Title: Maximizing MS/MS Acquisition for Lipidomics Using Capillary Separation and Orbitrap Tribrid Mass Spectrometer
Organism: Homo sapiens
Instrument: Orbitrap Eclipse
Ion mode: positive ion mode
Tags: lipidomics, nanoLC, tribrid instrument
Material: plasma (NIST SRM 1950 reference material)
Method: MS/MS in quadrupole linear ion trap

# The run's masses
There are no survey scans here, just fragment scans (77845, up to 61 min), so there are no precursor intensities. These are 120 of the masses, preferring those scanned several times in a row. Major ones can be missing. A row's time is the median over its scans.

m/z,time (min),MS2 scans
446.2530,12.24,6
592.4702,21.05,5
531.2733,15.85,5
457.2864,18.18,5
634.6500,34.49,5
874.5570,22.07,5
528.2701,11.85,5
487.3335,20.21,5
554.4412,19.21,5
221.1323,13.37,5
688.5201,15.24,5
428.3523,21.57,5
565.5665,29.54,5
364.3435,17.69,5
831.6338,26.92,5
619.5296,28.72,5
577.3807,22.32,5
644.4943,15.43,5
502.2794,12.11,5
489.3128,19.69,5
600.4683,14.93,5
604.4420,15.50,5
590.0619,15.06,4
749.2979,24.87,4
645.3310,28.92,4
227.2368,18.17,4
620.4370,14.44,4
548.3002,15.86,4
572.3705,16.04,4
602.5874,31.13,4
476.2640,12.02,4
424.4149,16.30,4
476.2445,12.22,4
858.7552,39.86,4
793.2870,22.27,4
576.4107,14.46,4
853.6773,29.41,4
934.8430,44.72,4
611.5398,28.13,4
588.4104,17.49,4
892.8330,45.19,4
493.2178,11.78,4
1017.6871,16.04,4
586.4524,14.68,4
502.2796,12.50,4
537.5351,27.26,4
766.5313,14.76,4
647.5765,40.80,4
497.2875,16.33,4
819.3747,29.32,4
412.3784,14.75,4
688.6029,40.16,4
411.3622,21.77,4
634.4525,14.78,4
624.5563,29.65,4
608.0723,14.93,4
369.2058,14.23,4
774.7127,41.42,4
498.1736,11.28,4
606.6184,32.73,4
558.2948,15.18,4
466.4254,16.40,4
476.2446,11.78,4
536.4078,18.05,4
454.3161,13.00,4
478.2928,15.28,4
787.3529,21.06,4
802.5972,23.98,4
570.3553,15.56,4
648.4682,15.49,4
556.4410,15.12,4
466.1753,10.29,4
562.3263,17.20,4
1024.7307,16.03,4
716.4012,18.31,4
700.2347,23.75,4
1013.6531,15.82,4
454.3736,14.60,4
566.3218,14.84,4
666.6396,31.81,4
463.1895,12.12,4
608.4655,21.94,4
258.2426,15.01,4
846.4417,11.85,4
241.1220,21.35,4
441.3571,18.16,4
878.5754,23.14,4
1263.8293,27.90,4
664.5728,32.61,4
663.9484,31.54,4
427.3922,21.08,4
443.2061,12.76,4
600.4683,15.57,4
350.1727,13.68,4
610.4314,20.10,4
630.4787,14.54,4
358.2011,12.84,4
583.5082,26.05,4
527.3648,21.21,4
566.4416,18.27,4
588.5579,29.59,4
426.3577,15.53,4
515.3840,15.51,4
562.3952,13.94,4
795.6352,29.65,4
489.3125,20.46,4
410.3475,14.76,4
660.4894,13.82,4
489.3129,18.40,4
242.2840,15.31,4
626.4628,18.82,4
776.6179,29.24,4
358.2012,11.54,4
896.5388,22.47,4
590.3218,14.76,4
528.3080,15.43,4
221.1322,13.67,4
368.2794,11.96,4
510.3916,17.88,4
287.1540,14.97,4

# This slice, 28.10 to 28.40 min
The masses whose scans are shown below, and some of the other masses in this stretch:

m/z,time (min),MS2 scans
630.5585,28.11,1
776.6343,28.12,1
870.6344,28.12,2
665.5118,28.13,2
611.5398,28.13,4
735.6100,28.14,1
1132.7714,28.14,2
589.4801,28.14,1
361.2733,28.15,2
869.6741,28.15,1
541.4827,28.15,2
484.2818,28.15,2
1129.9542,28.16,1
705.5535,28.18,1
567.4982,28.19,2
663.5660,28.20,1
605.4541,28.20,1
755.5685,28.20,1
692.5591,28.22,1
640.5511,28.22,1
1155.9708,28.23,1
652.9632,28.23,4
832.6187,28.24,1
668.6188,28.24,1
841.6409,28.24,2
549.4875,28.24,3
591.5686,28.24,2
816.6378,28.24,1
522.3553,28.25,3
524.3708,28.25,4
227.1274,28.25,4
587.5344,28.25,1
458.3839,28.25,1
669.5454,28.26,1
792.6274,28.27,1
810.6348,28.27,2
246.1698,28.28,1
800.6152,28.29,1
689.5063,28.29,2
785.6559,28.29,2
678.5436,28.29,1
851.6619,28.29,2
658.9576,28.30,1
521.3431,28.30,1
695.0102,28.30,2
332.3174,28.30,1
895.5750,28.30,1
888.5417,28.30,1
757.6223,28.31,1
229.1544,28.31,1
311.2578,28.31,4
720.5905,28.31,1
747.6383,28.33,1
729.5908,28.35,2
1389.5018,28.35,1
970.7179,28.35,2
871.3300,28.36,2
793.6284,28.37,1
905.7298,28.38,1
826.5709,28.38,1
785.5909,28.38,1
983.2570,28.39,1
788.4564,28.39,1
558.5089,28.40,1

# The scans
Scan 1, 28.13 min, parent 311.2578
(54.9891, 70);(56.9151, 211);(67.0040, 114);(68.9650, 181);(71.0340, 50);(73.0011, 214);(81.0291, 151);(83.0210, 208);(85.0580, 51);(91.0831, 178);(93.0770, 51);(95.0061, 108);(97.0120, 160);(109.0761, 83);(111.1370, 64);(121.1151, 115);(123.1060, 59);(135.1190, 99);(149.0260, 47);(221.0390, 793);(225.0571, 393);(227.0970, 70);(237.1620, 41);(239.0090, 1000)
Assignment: Ion formula C19H35O3+; adduct and structure open. This scan alone may not settle the call. Much of the strong signal is not assigned to this ion.

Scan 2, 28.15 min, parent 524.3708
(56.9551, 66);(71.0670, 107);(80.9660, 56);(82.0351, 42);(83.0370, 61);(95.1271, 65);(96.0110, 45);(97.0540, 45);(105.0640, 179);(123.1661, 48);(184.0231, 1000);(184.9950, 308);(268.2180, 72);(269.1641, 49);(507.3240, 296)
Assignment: Best ion formula, uncertain: C26H55NO7P+.

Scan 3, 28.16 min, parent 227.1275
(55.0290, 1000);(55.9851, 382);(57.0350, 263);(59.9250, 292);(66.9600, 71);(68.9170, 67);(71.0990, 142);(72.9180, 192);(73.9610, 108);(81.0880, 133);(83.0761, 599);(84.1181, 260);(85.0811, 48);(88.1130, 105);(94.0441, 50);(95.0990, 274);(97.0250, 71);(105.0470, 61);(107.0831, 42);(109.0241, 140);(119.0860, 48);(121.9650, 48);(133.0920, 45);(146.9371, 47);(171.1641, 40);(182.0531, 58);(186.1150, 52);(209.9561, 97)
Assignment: Best ion formula, uncertain: C12H19O4+. This scan alone may not settle the call. Much of the strong signal is not assigned to this ion.

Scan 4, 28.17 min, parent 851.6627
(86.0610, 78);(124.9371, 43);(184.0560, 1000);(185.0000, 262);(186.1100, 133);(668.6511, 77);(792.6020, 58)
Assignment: Best ion formula, uncertain: C49H92N2O7P+. This ion alone may not settle the call.

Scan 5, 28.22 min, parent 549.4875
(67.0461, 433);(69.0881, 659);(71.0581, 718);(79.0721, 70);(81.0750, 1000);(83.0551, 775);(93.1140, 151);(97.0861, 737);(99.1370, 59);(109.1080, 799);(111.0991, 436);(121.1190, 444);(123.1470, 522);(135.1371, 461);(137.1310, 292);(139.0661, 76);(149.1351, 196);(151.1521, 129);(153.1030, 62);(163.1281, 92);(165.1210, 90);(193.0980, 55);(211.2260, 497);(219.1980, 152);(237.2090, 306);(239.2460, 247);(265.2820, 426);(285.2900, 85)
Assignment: Ion formula C35H65O4+; adduct and structure open. This scan alone may not settle the call.

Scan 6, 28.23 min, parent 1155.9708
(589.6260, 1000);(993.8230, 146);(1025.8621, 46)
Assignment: Best ion formula, uncertain: C70H132NaO10+. This ion alone may not settle the call. Much of the strong signal is not assigned to this ion.

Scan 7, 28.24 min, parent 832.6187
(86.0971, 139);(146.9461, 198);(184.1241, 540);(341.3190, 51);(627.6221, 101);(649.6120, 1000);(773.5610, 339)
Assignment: Best ion formula, uncertain: C47H88NNaO7P+. This ion alone may not settle the call.
Peaks:
649.6120: C42H81O4+
341.3190: C25H41+
86.0971: C5H12N+

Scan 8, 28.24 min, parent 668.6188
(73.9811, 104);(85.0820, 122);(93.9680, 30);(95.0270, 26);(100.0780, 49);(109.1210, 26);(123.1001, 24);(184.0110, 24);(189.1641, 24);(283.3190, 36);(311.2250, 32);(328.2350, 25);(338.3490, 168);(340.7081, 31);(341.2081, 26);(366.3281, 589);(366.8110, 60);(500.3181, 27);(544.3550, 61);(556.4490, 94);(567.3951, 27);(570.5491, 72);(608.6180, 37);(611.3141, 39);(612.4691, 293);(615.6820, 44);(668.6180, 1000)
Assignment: Best ion formula, uncertain: C41H82NO5+.

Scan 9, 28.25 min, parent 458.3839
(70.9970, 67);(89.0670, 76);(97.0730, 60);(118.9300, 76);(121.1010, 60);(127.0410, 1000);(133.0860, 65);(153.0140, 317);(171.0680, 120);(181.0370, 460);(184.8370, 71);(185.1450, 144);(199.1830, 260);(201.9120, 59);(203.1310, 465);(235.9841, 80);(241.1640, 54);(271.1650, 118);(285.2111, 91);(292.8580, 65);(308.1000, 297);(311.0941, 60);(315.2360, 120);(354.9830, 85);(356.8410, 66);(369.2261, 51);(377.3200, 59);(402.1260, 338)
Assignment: Best ion formula, uncertain: C26H52NO5+.

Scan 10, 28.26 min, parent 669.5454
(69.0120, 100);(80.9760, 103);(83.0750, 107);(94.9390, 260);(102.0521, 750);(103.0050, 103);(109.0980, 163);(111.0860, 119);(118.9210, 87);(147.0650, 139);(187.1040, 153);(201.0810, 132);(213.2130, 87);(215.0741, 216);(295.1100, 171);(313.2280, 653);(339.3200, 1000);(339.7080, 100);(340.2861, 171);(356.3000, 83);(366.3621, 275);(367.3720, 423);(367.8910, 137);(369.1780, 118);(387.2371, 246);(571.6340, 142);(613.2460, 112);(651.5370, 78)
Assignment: No confident formula. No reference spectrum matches.

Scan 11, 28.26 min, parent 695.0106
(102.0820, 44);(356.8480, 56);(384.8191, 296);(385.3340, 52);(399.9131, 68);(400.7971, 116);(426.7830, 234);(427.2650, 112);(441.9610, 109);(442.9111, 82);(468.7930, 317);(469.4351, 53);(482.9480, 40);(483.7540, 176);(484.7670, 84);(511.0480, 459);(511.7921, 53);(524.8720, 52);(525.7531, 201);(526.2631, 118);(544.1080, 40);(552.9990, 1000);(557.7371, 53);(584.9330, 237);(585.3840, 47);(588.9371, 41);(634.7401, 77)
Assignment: Likely inorganic or metal-containing ion.

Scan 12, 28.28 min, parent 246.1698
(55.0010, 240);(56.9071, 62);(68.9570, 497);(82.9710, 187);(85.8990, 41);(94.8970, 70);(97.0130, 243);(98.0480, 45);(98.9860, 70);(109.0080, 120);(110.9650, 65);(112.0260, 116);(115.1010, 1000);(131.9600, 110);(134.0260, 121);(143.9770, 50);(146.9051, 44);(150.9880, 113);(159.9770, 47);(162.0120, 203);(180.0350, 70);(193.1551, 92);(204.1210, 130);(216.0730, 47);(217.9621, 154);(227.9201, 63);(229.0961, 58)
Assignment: Best ion formula, uncertain: C12H24NO4+. Much of the strong signal is not assigned to this ion.

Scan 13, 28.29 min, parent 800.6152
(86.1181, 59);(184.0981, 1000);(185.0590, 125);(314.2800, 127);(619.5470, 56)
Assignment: Best ion formula, uncertain: C45H87NO8P+. This scan alone may not settle the call.

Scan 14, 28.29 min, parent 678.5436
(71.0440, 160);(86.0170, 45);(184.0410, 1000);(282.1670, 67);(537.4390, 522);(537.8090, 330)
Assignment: Best ion formula, uncertain: C37H77NO7P+. This scan alone may not settle the call.

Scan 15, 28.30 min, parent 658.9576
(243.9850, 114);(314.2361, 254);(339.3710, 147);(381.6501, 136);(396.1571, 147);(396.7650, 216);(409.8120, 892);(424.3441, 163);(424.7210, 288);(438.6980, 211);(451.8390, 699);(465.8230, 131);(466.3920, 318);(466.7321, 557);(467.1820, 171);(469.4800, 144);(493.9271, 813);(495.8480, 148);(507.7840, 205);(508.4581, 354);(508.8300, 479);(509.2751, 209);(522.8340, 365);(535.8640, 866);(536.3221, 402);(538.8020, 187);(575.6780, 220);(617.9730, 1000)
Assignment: Likely inorganic or metal-containing ion.

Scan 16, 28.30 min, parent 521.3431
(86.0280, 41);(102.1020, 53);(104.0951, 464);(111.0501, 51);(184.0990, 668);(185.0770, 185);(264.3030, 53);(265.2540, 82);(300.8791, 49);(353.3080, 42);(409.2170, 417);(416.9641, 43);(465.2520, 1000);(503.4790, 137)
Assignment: Best ion formula, uncertain: C26H51NO7P+. What was isolated is the M+1 isotope of that ion.

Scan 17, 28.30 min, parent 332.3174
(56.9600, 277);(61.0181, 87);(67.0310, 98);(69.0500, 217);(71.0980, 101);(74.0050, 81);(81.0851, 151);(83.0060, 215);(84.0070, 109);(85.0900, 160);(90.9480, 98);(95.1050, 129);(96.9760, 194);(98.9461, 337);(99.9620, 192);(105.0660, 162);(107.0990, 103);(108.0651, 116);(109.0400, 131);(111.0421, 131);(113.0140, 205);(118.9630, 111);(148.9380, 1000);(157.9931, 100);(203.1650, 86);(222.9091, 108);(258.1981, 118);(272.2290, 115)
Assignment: No confident formula. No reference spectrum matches.

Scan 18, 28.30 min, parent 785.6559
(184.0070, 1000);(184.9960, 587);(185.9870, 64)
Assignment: A weak lead: SM 40:2;O2, C45H89N2O6P, [M+H]+. This ion alone may not settle the call.
Peaks:
184.9960: C2H6N2O6P+

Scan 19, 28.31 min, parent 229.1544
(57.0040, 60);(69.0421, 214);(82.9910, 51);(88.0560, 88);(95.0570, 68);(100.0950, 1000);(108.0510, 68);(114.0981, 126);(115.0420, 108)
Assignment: Best ion formula, uncertain: C11H21N2O3+. This scan alone may not settle the call.

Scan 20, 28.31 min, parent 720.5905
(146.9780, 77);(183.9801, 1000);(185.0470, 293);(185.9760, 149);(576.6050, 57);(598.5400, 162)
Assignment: Best ion formula, uncertain: C40H83NO7P+.

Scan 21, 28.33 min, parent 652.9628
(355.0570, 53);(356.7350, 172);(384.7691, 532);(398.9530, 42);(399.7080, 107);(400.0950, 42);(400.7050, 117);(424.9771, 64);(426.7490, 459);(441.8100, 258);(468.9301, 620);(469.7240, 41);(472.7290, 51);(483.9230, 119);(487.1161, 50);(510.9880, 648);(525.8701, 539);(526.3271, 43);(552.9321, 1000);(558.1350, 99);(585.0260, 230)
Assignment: Likely inorganic or metal-containing ion.

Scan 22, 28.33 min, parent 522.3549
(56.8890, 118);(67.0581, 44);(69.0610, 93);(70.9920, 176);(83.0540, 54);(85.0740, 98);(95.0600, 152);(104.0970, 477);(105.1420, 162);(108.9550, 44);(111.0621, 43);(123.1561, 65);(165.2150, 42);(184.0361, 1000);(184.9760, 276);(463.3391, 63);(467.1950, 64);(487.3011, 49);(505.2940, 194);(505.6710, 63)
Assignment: Best ion formula, uncertain: C26H53NO7P+. This scan alone may not settle the call. Much of the strong signal is not assigned to this ion.

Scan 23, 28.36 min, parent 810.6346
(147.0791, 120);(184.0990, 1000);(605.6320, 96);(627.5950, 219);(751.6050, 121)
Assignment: Best ion formula, uncertain: C47H89NO7P+. This scan alone may not settle the call. Much of the strong signal is not assigned to this ion.

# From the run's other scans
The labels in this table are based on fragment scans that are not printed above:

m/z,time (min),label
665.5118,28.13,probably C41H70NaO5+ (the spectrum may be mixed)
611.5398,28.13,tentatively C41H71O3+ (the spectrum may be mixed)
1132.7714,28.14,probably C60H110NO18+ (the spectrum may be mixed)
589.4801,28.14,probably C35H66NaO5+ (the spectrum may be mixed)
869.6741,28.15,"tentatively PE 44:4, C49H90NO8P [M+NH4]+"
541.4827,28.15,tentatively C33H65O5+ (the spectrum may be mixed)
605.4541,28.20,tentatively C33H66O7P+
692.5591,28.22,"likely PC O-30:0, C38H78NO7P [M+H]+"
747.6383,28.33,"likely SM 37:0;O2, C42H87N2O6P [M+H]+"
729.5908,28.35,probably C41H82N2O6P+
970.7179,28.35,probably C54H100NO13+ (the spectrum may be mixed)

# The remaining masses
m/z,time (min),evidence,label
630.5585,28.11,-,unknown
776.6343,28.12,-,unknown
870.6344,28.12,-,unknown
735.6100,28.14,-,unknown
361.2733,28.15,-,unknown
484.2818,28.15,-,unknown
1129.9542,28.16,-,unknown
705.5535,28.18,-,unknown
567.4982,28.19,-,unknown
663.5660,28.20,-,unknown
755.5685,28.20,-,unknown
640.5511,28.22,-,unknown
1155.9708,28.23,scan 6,tentatively C70H132NaO10+ (the spectrum may be mixed)
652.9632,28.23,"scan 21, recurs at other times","probably an inorganic or metal-containing ion (perhaps background, or a peak's tail)"
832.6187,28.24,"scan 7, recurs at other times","tentatively C47H88NNaO7P+ (perhaps background, or a peak's tail)"
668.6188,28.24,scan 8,tentatively C41H82NO5+
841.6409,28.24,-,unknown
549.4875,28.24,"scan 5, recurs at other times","probably C35H65O4+ (perhaps background, or a peak's tail)"
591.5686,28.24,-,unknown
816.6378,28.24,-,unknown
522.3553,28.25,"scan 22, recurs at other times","tentatively C26H53NO7P+ (the spectrum may be mixed) (perhaps background, or a peak's tail)"
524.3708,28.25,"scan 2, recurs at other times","tentatively C26H55NO7P+ (perhaps background, or a peak's tail)"
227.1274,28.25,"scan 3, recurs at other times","tentatively C12H19O4+ (the spectrum may be mixed) (perhaps background, or a peak's tail)"
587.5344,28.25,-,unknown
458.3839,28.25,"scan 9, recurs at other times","tentatively C26H52NO5+ (perhaps background, or a peak's tail)"
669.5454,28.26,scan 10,unknown
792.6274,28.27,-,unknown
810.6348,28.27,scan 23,tentatively C47H89NO7P+ (the spectrum may be mixed)
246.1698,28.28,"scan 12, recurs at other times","tentatively C12H24NO4+ (the spectrum may be mixed) (perhaps background, or a peak's tail)"
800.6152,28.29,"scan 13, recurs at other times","tentatively C45H87NO8P+ (perhaps background, or a peak's tail)"
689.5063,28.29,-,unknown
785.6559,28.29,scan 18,"tentatively SM 40:2;O2, C45H89N2O6P [M+H]+"
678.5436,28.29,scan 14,tentatively C37H77NO7P+
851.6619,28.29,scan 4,tentatively C49H92N2O7P+
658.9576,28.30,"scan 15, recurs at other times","probably an inorganic or metal-containing ion (perhaps background, or a peak's tail)"
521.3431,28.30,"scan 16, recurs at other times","perhaps an isotope peak of C26H51NO7P+ (perhaps background, or a peak's tail)"
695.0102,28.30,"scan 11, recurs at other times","probably an inorganic or metal-containing ion (perhaps background, or a peak's tail)"
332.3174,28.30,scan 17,unknown
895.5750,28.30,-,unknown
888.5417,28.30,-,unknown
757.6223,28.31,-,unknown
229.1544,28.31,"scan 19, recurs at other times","tentatively C11H21N2O3+ (perhaps background, or a peak's tail)"
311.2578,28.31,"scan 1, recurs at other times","probably C19H35O3+ (the spectrum may be mixed) (perhaps background, or a peak's tail)"
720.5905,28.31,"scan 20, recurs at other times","tentatively C40H83NO7P+ (perhaps background, or a peak's tail)"
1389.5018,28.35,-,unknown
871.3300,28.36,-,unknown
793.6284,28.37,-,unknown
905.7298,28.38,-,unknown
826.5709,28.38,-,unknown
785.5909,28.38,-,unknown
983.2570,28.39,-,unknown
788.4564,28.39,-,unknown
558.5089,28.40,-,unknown